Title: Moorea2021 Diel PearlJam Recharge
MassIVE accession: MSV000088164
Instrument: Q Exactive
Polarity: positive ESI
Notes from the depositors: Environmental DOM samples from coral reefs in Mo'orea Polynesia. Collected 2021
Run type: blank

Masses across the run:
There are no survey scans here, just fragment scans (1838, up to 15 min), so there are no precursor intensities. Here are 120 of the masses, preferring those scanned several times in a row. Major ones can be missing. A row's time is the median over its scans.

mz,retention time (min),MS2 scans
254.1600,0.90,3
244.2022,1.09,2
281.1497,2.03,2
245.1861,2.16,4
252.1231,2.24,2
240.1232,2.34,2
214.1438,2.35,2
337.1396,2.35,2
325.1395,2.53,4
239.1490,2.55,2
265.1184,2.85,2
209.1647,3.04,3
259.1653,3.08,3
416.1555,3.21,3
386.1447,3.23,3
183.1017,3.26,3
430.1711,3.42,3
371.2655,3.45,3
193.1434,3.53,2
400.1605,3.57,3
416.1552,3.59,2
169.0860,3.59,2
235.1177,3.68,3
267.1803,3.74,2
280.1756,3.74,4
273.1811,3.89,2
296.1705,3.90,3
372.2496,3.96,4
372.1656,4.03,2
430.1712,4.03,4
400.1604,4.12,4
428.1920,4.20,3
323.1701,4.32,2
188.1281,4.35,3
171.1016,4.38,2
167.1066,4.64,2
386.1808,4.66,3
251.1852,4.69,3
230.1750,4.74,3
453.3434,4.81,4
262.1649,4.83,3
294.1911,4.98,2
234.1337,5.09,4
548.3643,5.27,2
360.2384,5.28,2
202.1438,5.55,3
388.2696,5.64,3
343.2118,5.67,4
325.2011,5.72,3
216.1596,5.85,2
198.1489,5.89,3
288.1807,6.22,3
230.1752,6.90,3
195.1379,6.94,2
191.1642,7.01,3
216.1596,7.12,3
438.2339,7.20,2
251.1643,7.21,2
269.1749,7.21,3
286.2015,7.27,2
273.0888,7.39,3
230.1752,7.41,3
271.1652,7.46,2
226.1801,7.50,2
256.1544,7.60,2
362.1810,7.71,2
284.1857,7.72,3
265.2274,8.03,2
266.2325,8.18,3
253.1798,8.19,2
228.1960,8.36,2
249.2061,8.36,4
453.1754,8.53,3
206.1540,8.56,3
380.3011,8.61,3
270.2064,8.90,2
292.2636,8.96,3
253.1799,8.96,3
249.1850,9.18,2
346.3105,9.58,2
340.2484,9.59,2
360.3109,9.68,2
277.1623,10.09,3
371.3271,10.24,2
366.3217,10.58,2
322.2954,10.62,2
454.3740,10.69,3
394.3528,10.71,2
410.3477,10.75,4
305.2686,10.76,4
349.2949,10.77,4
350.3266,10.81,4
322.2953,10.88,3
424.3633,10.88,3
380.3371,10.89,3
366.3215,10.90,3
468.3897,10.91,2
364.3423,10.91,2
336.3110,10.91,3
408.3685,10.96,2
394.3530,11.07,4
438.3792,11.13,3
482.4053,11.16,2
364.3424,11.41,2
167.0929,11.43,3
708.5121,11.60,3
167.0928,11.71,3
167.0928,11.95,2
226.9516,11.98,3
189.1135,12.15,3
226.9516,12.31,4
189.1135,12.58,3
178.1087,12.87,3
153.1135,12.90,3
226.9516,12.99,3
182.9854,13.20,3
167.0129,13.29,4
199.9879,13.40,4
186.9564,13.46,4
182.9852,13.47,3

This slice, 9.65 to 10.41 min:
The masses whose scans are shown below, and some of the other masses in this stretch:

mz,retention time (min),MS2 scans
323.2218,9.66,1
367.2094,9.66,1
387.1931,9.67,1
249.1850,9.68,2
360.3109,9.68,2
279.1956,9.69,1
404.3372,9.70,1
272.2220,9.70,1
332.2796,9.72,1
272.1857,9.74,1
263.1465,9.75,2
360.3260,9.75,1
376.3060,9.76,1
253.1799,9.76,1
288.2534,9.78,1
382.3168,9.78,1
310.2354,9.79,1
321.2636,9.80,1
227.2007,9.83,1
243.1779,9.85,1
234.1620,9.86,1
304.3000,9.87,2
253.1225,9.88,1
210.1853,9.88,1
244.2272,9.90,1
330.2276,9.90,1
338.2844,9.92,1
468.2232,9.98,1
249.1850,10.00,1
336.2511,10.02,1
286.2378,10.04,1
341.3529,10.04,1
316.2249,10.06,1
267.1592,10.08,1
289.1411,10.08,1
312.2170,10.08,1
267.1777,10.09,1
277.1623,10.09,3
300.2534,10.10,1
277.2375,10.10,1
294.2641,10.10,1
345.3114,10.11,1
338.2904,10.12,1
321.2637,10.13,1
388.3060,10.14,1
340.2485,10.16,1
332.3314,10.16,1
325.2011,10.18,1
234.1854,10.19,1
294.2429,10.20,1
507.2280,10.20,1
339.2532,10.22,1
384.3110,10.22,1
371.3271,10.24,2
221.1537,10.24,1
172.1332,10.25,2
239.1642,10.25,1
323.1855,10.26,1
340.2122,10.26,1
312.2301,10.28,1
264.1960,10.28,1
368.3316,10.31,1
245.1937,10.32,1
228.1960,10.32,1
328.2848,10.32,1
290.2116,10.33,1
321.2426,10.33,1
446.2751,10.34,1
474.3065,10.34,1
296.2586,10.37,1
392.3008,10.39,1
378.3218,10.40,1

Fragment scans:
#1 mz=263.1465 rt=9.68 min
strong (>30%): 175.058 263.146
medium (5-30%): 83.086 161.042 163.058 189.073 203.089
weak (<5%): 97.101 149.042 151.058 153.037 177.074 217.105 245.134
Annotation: Composition C16H23OS+; not identified further. (p = 0.91).
Fragment ions:
83.086 C6H11+
97.101 C7H13+
149.042 C9H9S+
151.058 C9H11S+
153.037 C8H9OS+
161.042 C10H9S+
163.058 C10H11S+
175.058 C11H11S+ loss of C5H12O
177.074 C11H13S+ loss of C5H10O
189.073 C12H13S+ loss of C4H10O
203.089 C13H15S+ loss of C3H8O
217.105 C14H17S+ loss of C2H6O
263.146 precursor

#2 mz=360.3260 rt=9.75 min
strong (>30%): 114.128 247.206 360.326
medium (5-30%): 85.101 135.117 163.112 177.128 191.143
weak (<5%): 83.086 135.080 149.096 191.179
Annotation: Likely formula C24H41NO ([M+H]+, ion C24H42NO+). (p = 0.72).
Fragment ions:
83.086 C6H11+
85.101 C6H13+
114.128 C7H16N+
135.080 C9H11O+
135.117 C10H15+
149.096 C10H13O+
163.112 C11H15O+
177.128 C12H17O+
191.143 C13H19O+
191.179 C14H23+
247.206 C17H27O+
360.326 precursor

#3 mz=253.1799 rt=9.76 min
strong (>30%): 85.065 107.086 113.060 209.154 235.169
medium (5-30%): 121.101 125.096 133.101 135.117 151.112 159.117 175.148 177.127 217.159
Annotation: Likely formula C15H24O3 ([M+H]+, ion C15H25O3+). (p = 0.86).
Fragment ions:
85.065 C5H9O+
107.086 C8H11+
113.060 C6H9O2+
121.101 C9H13+
125.096 C8H13O+
133.101 C10H13+
135.117 C10H15+
151.112 C10H15O+
159.117 C12H15+
175.148 C13H19+ loss of C2H6O3
177.127 C12H17O+ loss of C3H8O2
209.154 C13H21O2+ loss of C2H4O
217.159 C15H21O+ loss of 2 H2O
235.169 C15H23O2+ loss of H2O

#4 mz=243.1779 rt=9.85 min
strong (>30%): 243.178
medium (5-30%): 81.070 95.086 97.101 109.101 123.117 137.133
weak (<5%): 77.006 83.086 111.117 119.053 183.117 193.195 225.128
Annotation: Composition C14H27OS+; not identified further. (p = 0.90).
Fragment ions:
77.006 C2H5OS+
81.070 C6H9+
83.086 C6H11+
95.086 C7H11+
97.101 C7H13+
109.101 C8H13+
111.117 C8H15+
119.053 C5H11OS+
123.117 C9H15+
137.133 C10H17+
193.195 C14H25+ loss of H2OS
243.178 precursor

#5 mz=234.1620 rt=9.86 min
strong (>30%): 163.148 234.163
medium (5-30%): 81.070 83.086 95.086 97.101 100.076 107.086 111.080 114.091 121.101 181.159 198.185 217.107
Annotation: Ion formula probably C12H25ClNO+. (p = 0.79).
Fragment ions:
81.070 C6H9+
83.086 C6H11+
95.086 C7H11+
97.101 C7H13+
100.076 C5H10NO+
107.086 C8H11+
111.080 C7H11O+
114.091 C6H12NO+
121.101 C9H13+
198.185 C12H24NO+ loss of HCl
234.163 precursor

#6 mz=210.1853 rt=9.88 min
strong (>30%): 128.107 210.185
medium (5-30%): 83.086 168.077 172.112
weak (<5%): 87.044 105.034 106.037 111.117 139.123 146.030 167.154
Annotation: Likely formula C13H23NO ([M+H]+, ion C13H24NO+). A better scan would help confirm this. (p = 0.80).
Fragment ions:
83.086 C6H11+
111.117 C8H15+ loss of C5H9NO
128.107 C7H14NO+ loss of C6H10
210.185 precursor

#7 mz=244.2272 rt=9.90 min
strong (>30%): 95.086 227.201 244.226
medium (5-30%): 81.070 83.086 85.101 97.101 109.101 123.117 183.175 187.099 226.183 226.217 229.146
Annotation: Tentatively N-lauroylethanolamine, CCCCCCCCCCCC(=O)NCCO or a related isomer (C14H29NO2, [M+H]+). (p = 0.70).
Fragment ions:
81.070 C6H9+
83.086 C6H11+
85.101 C6H13+
95.086 C7H11+
97.101 C7H13+
109.101 C8H13+
123.117 C9H15+
183.175 C12H23O+ loss of C2H7NO
226.217 C14H28NO+ loss of H2O
227.201 C14H27O2+ loss of NH3
244.226 precursor

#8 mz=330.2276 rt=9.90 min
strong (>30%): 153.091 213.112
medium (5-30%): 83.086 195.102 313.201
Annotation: Composition C17H32NO5+; not identified further. (p = 0.92).
Fragment ions:
83.086 C6H11+
153.091 C9H13O2+
213.112 C11H17O4+
313.201 C17H29O5+ loss of NH3

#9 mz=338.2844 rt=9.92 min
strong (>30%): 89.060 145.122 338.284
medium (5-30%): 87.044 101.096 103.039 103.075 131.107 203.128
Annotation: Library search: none. No formula scored well. By mass alone: 131.107 C7H15O2+, 103.075 C5H11O2+, 103.039 C4H7O3+, 101.096 C6H13O+, 89.060 C4H9O2+, 87.044 C4H7O2+. Commonly read as 89.060 (polyethylene glycol unit), though other structures fit.

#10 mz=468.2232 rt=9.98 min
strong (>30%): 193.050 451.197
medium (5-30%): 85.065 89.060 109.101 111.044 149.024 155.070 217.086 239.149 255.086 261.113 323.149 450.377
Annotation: Likely formula C23H30O9 ([M+NH4]+, ion C23H34NO9+). (p = 0.86).
Fragment ions:
85.065 C5H9O+
89.060 C4H9O2+
109.101 C8H13+
111.044 C6H7O2+
149.024 C8H5O3+
155.070 C8H11O3+
193.050 C10H9O4+
217.086 C13H13O3+
239.149 C10H23O6+
255.086 C12H15O6+
261.113 C15H17O4+
323.149 C17H23O6+
451.197 C23H31O9+ loss of NH3

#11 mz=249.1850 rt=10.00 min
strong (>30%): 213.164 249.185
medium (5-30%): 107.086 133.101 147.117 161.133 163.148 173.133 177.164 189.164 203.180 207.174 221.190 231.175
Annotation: Likely formula C16H24O2 ([M+H]+, ion C16H25O2+). (p = 0.77).
Fragment ions:
107.086 C8H11+
133.101 C10H13+
147.117 C11H15+
161.133 C12H17+ loss of C4H8O2
163.148 C12H19+ loss of C4H6O2
173.133 C13H17+ loss of C3H8O2
177.164 C13H21+ loss of C3H4O2
189.164 C14H21+ loss of C2H4O2
203.180 C15H23+ loss of CH2O2
207.174 C14H23O+ loss of C2H2O
213.164 C16H21+ loss of 2 H2O
221.190 C15H25O+ loss of CO
231.175 C16H23O+ loss of H2O
249.185 precursor

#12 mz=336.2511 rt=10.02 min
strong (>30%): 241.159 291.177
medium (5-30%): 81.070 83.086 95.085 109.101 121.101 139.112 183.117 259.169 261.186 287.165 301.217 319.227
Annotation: Ion formula probably C18H35NNaO3+. This ion alone may not settle the call.

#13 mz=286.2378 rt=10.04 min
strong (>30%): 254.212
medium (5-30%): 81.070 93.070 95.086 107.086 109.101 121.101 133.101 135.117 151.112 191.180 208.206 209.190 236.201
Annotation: Composition C16H32NO3+; not identified further. (p = 1.00).
Fragment ions:
81.070 C6H9+
93.070 C7H9+
95.086 C7H11+
107.086 C8H11+
109.101 C8H13+
121.101 C9H13+
133.101 C10H13+
135.117 C10H15+
151.112 C10H15O+
191.180 C14H23+
208.206 C14H26N+ loss of C2H6O3
209.190 C14H25O+ loss of C2H7NO2
236.201 C15H26NO+
254.212 C15H28NO2+ loss of CH4O

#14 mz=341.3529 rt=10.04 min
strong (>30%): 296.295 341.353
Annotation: Tentatively N-[3-(dimethylamino)propyl]hexadecanamide, CCCCCCCCCCCCCCCC(=O)NCCCN(C)C or a related isomer (C21H44N2O, [M+H]+). (p = 0.70). Likely class: Fatty Acyls.
Fragment ions:
296.295 C19H38NO+ loss of C2H7N
341.353 precursor

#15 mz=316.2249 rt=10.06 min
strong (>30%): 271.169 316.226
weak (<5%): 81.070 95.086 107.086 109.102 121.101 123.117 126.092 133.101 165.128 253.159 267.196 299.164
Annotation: Composition C18H31NNaO2+; not identified further. This ion alone may not settle the call.

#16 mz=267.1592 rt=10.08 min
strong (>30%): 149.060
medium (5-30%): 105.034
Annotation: Tentatively 2-(2-butoxyethoxy)ethyl benzoate, CCCCOCCOCCOC(=O)c1ccccc1 (C15H22O4, [M+H]+). (p = 0.70).
Fragment ions:
105.034 C7H5O+
149.060 C9H9O2+
Possible structures for C15H22O4 [M+H]+ (probability):
0.70 2-(2-butoxyethoxy)ethyl benzoate, CCCCOCCOCCOC(=O)c1ccccc1
0.30 not listed

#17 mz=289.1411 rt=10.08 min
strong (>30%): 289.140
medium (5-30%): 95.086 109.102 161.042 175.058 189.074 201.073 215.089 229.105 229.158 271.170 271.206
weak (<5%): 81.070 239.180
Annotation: Comes out with scan 16, and together they fit one molecule, C15H22O4, as [M+H]+ there and [M+Na]+ here. That would make the ion C15H22NaO4+.

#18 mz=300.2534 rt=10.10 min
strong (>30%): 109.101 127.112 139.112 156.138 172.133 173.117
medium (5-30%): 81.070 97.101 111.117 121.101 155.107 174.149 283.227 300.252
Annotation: Composition C17H34NO3+; not identified further. (p = 0.99).
Fragment ions:
81.070 C6H9+
97.101 C7H13+
109.101 C8H13+
111.117 C8H15+
121.101 C9H13+
127.112 C8H15O+
139.112 C9H15O+
155.107 C9H15O2+
156.138 C9H18NO+
172.133 C9H18NO2+
173.117 C9H17O3+
174.149 C9H20NO2+
283.227 C17H31O3+ loss of NH3
300.252 precursor

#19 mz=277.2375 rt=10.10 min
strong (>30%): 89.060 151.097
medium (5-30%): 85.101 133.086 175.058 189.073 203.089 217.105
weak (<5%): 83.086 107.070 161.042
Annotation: [M+H]+ of C15H32O4, probably 2-[2-(2-nonoxyethoxy)ethoxy]ethanol, CCCCCCCCCOCCOCCOCCO. (p = 0.72).
Fragment ions:
83.086 C6H11+
85.101 C6H13+ (piece *CCCCCC)
107.070 C4H11O3+ (piece *OCCOCCO)
151.097 C6H15O4+ (piece *OCCOCCOCCO)
Possible structures for C15H32O4 [M+H]+ (probability):
0.72 2-[2-(2-nonoxyethoxy)ethoxy]ethanol, CCCCCCCCCOCCOCCOCCO
0.03 2-[2-[2-(2-methyloctoxy)ethoxy]ethoxy]ethanol, CCCCCCC(C)COCCOCCOCCO
0.25 not listed

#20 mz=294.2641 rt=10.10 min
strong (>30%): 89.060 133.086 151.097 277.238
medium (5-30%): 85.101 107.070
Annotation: Comes out with scan 19, and the two masses fit one molecule, C15H32O4, as [M+H]+ there and [M+NH4]+ here. The ion is then C15H36NO4+.
Fragment ions:
85.101 C6H13+
107.070 C4H11O3+
151.097 C6H15O4+
277.238 C15H33O4+ loss of NH3
Possible structures for C15H32O4 [M+NH4]+ (probability):
0.45 2-[2-(2-nonoxyethoxy)ethoxy]ethanol, CCCCCCCCCOCCOCCOCCO
0.04 2-[2-[2-(7-methyloctoxy)ethoxy]ethoxy]ethanol, CC(C)CCCCCCOCCOCCOCCO
0.51 not listed

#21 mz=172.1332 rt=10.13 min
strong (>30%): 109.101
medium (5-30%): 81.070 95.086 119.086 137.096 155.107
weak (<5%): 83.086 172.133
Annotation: Composition C9H18NO2+; not identified further. (p = 1.00).
Fragment ions:
81.070 C6H9+ loss of C3H9NO2
83.086 C6H11+ loss of C3H7NO2
95.086 C7H11+ loss of C2H7NO2
109.101 C8H13+ loss of CH5NO2
119.086 C9H11+ loss of 2 H2O + NH3
137.096 C9H13O+ loss of H2O + NH3
155.107 C9H15O2+ loss of NH3
172.133 precursor

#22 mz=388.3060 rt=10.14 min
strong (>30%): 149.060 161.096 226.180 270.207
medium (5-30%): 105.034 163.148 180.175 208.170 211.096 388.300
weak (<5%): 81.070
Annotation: Ion formula probably C21H42NO5+. This ion alone may not settle the call. (p = 0.70).
Fragment ions:
81.070 C6H9+
105.034 C7H5O+
149.060 C9H9O2+
161.096 C11H13O+
163.148 C12H19+
180.175 C12H22N+
208.170 C13H22NO+
211.096 C11H15O4+
226.180 C13H24NO2+
270.207 C15H28NO3+

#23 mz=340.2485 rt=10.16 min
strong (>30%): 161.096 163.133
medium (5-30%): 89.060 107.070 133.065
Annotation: Composition C19H34NO4+; not identified further. (p = 1.00).
Fragment ions:
107.070 C4H11O3+
133.065 C9H9O+
161.096 C11H13O+
163.133 C8H19O3+

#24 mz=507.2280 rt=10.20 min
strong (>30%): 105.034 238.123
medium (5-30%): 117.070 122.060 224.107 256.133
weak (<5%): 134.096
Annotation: [M+H]+, C32H30N2O4, O=C(NC(COC(=O)C(Cc1ccccc1)NC(=O)c1ccccc1)Cc1ccccc1)c1ccccc1, Asperphenamate [level 2].
Fragment ions:
105.034 C7H5O+ benzoyl
117.070 C9H9+
122.060 C7H8NO+ (piece *NC(=O)c1ccccc1)
134.096 C9H12N+
224.107 C15H14NO+ (piece *C(Cc1ccccc1)NC(=O)c1ccccc1)
238.123 C16H16NO+ (piece *CC(Cc1ccccc1)NC(=O)c1ccccc1)
256.133 C16H18NO2+

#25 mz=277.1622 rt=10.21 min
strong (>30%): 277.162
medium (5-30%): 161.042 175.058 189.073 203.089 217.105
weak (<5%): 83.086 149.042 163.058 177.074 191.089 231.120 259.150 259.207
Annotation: Composition C17H25OS+; not identified further. (p = 0.91).
Fragment ions:
83.086 C6H11+
149.042 C9H9S+
161.042 C10H9S+
163.058 C10H11S+
175.058 C11H11S+
177.074 C11H13S+
189.073 C12H13S+ loss of C5H12O
191.089 C12H15S+ loss of C5H10O
203.089 C13H15S+ loss of C4H10O
217.105 C14H17S+ loss of C3H8O
231.120 C15H19S+ loss of C2H6O
277.162 precursor

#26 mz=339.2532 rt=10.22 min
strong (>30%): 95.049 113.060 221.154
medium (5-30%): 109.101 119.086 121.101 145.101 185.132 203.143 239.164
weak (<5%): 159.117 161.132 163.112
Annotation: Composition C20H35O4+; not identified further. (p = 1.00).
Fragment ions:
95.049 C6H7O+
109.101 C8H13+
113.060 C6H9O2+
119.086 C9H11+
121.101 C9H13+
145.101 C11H13+
159.117 C12H15+
161.132 C12H17+
163.112 C11H15O+
185.132 C14H17+
221.154 C14H21O2+
239.164 C14H23O3+

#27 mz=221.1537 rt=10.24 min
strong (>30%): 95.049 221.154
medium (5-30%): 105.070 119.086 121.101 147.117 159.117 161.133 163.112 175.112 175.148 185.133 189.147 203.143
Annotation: Composition C14H21O2+; not identified further. (p = 1.00).
Fragment ions:
95.049 C6H7O+
105.070 C8H9+
119.086 C9H11+
121.101 C9H13+
147.117 C11H15+ loss of C3H6O2
159.117 C12H15+ loss of C2H6O2
161.133 C12H17+ loss of C2H4O2
163.112 C11H15O+ loss of C3H6O
175.112 C12H15O+ loss of C2H6O
175.148 C13H19+ loss of CH2O2
185.133 C14H17+ loss of 2 H2O
203.143 C14H19O+ loss of H2O
221.154 precursor

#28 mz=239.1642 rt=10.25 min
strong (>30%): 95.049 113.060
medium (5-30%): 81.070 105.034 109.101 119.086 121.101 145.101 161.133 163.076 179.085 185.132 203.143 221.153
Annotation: Composition C14H23O3+; not identified further. (p = 1.00).
Fragment ions:
81.070 C6H9+
95.049 C6H7O+
105.034 C7H5O+
109.101 C8H13+
113.060 C6H9O2+
119.086 C9H11+
121.101 C9H13+
145.101 C11H13+
161.133 C12H17+ loss of C2H6O3
185.132 C14H17+ loss of 3 H2O
203.143 C14H19O+ loss of 2 H2O
221.153 C14H21O2+ loss of H2O

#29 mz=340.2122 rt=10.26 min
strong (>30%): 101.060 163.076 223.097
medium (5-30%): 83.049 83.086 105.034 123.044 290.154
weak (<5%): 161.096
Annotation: Likely formula C18H26O5 ([M+NH4]+, ion C18H30NO5+). (p = 0.97).
Fragment ions:
83.049 C5H7O+
83.086 C6H11+
101.060 C5H9O2+
105.034 C7H5O+
123.044 C7H7O2+
161.096 C11H13O+
163.076 C10H11O2+
223.097 C12H15O4+

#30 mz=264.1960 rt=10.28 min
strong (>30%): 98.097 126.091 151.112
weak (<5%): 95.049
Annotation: Composition C16H26NO2+; not identified further. (p = 0.94).
Fragment ions:
95.049 C6H7O+
98.097 C6H12N+
126.091 C7H12NO+
151.112 C10H15O+

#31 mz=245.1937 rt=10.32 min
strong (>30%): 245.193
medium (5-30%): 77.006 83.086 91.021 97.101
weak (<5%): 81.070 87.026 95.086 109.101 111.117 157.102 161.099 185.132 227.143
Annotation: Likely formula C14H28OS ([M+H]+, ion C14H29OS+). (p = 0.89).
Fragment ions:
77.006 C2H5OS+
81.070 C6H9+
83.086 C6H11+
87.026 C4H7S+
91.021 C3H7OS+
95.086 C7H11+
97.101 C7H13+
109.101 C8H13+
111.117 C8H15+
161.099 C8H17OS+ loss of C6H12
245.193 precursor

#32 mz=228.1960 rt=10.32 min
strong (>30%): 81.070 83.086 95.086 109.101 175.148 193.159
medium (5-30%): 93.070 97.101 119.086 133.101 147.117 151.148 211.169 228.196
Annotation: Composition C13H26NO2+; not identified further. (p = 1.00). Likely class: Fatty Acyls.
Fragment ions:
81.070 C6H9+
83.086 C6H11+
93.070 C7H9+
95.086 C7H11+
97.101 C7H13+
109.101 C8H13+
119.086 C9H11+
133.101 C10H13+
147.117 C11H15+
151.148 C11H19+ loss of C2H7NO2
175.148 C13H19+ loss of 2 H2O + NH3
193.159 C13H21O+ loss of H2O + NH3
211.169 C13H23O2+ loss of NH3
228.196 precursor

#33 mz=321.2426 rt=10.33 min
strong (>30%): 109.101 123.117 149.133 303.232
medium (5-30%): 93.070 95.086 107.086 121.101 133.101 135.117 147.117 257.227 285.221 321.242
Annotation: Composition C20H33O3+; not identified further. (p = 1.00).
Fragment ions:
93.070 C7H9+
95.086 C7H11+
107.086 C8H11+
109.101 C8H13+
121.101 C9H13+
123.117 C9H15+
133.101 C10H13+
135.117 C10H15+
147.117 C11H15+
149.133 C11H17+
257.227 C19H29+ loss of CH2O2 + H2O
285.221 C20H29O+ loss of 2 H2O
303.232 C20H31O2+ loss of H2O
321.242 precursor

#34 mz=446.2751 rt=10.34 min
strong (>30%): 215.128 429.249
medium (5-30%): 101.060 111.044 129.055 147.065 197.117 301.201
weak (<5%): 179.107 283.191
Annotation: Composition C22H40NO8+; not identified further. (p = 1.00).
Fragment ions:
101.060 C5H9O2+
111.044 C6H7O2+
129.055 C6H9O3+
147.065 C6H11O4+
179.107 C11H15O2+
197.117 C11H17O3+
215.128 C11H19O4+
283.191 C16H27O4+
301.201 C16H29O5+
429.249 C22H37O8+ loss of NH3

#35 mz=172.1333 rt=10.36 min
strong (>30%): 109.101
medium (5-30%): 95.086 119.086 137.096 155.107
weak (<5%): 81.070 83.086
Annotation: Composition C9H18NO2+; not identified further. (p = 1.00).
Fragment ions:
81.070 C6H9+ loss of C3H9NO2
83.086 C6H11+ loss of C3H7NO2
95.086 C7H11+ loss of C2H7NO2
109.101 C8H13+ loss of CH5NO2
119.086 C9H11+ loss of 2 H2O + NH3
137.096 C9H13O+ loss of H2O + NH3
155.107 C9H15O2+ loss of NH3

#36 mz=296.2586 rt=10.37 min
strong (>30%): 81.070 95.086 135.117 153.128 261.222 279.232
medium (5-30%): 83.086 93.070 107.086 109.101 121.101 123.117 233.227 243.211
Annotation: Composition C18H34NO2+; not identified further. (p = 1.00).
Fragment ions:
81.070 C6H9+
83.086 C6H11+
93.070 C7H9+
95.086 C7H11+
107.086 C8H11+
109.101 C8H13+
121.101 C9H13+
123.117 C9H15+
135.117 C10H15+
153.128 C10H17O+
233.227 C17H29+ loss of CH5NO2
243.211 C18H27+ loss of 2 H2O + NH3
261.222 C18H29O+ loss of H2O + NH3
279.232 C18H31O2+ loss of NH3

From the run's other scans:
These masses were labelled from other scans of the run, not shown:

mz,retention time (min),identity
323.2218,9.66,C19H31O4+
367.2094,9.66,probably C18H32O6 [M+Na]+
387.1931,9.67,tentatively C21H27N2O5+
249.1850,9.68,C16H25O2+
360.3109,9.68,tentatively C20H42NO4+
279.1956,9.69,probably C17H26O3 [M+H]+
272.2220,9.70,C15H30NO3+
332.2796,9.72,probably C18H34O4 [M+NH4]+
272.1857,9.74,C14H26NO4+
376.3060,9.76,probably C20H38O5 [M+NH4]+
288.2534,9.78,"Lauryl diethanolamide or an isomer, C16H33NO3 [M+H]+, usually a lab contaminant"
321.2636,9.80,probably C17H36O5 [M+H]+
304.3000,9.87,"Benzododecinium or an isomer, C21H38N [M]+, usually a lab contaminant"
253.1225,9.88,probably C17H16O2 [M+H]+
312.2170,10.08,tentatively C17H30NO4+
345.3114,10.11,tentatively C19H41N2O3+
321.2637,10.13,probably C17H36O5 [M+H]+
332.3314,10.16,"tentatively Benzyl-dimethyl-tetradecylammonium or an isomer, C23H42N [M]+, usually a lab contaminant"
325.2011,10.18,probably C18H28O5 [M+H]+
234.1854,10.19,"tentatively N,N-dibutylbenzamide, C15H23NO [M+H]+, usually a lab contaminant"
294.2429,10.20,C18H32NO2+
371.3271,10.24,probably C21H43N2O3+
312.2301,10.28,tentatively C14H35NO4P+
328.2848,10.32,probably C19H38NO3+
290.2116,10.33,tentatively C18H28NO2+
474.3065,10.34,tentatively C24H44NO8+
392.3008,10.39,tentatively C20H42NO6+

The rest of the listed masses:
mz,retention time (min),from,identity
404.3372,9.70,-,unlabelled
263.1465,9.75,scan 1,C16H23OS+
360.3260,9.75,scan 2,probably C24H41NO [M+H]+
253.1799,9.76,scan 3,probably C15H24O3 [M+H]+
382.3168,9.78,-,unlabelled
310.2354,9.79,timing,"probably [M+Na]+ of the molecule that gives 288.2534 (Lauryl diethanolamide or an isomer), usually a lab contaminant"
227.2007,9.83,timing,probably [M+H-NH3]+ of the molecule that gives 244.2272 (tentatively N-lauroylethanolamine or an isomer)
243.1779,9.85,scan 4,C14H27OS+
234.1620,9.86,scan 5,tentatively C12H25ClNO+
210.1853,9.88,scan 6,probably C13H23NO [M+H]+
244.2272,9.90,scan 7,"tentatively N-lauroylethanolamine or an isomer, C14H29NO2 [M+H]+"
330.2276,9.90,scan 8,C17H32NO5+
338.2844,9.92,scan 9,unlabelled
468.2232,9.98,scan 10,probably C23H30O9 [M+NH4]+
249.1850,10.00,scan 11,probably C16H24O2 [M+H]+
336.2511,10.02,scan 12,tentatively C18H35NNaO3+
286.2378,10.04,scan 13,C16H32NO3+
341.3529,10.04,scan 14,"tentatively N-[3-(dimethylamino)propyl]hexadecanamide or an isomer, C21H44N2O [M+H]+, usually a lab contaminant"
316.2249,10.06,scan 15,probably C18H31NNaO2+
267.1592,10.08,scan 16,"tentatively 2-(2-butoxyethoxy)ethyl benzoate, C15H22O4 [M+H]+, usually a lab contaminant"
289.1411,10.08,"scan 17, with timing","probably [M+Na]+ of the molecule that gives 267.1592 (tentatively 2-(2-butoxyethoxy)ethyl benzoate), usually a lab contaminant"
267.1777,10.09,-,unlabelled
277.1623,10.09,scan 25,C17H25OS+
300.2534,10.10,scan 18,C17H34NO3+
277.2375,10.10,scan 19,"likely 2-[2-(2-nonoxyethoxy)ethoxy]ethanol, C15H32O4 [M+H]+, usually a lab contaminant"
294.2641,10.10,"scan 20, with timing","probably [M+NH4]+ of the molecule that gives 277.2375 (likely 2-[2-(2-nonoxyethoxy)ethoxy]ethanol), usually a lab contaminant"
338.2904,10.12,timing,probably [M+NH4]+ of the molecule that gives 321.2637 (C17H36O5)
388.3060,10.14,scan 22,tentatively C21H42NO5+
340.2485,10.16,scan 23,C19H34NO4+
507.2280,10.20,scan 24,"putatively Asperphenamate, C32H30N2O4 [M+H]+"
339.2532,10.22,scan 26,C20H35O4+
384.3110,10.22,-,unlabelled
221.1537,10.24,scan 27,C14H21O2+
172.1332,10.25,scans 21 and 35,C9H18NO2+
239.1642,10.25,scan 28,C14H23O3+
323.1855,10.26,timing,probably [M+H]+ of the molecule that gives 340.2122 (C18H26O5)
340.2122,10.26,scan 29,probably C18H26O5 [M+NH4]+
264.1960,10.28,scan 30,C16H26NO2+
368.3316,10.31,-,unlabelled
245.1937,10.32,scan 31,probably C14H28OS [M+H]+
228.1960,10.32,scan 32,C13H26NO2+
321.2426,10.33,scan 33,C20H33O3+
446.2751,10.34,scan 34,C22H40NO8+
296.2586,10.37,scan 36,C18H34NO2+
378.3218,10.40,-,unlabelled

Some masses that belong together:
- At 9.78 min, 2 masses probably come from one molecule, Lauryl diethanolamide or an isomer (C16H33NO3), usually a lab contaminant: 288.2534 [M+H]+ and 310.2354 [M+Na]+.
- At 9.90 min, 2 masses probably come from one molecule, tentatively N-lauroylethanolamine or an isomer (C14H29NO2): 244.2272 [M+H]+ and 227.2007 [M+H-NH3]+.
- At 10.08 min, 2 masses probably come from one molecule, tentatively 2-(2-butoxyethoxy)ethyl benzoate (C15H22O4), usually a lab contaminant: 267.1592 [M+H]+ and 289.1411 [M+Na]+.
- At 10.10 min, 2 masses probably come from one molecule, likely 2-[2-(2-nonoxyethoxy)ethoxy]ethanol (C15H32O4), usually a lab contaminant: 277.2375 [M+H]+ and 294.2641 [M+NH4]+.
- At 10.13 min, 2 masses probably come from one molecule, C17H36O5: 321.2637 [M+H]+ and 338.2904 [M+NH4]+.
- At 10.26 min, 2 masses probably come from one molecule, C18H26O5: 340.2122 [M+NH4]+ and 323.1855 [M+H]+.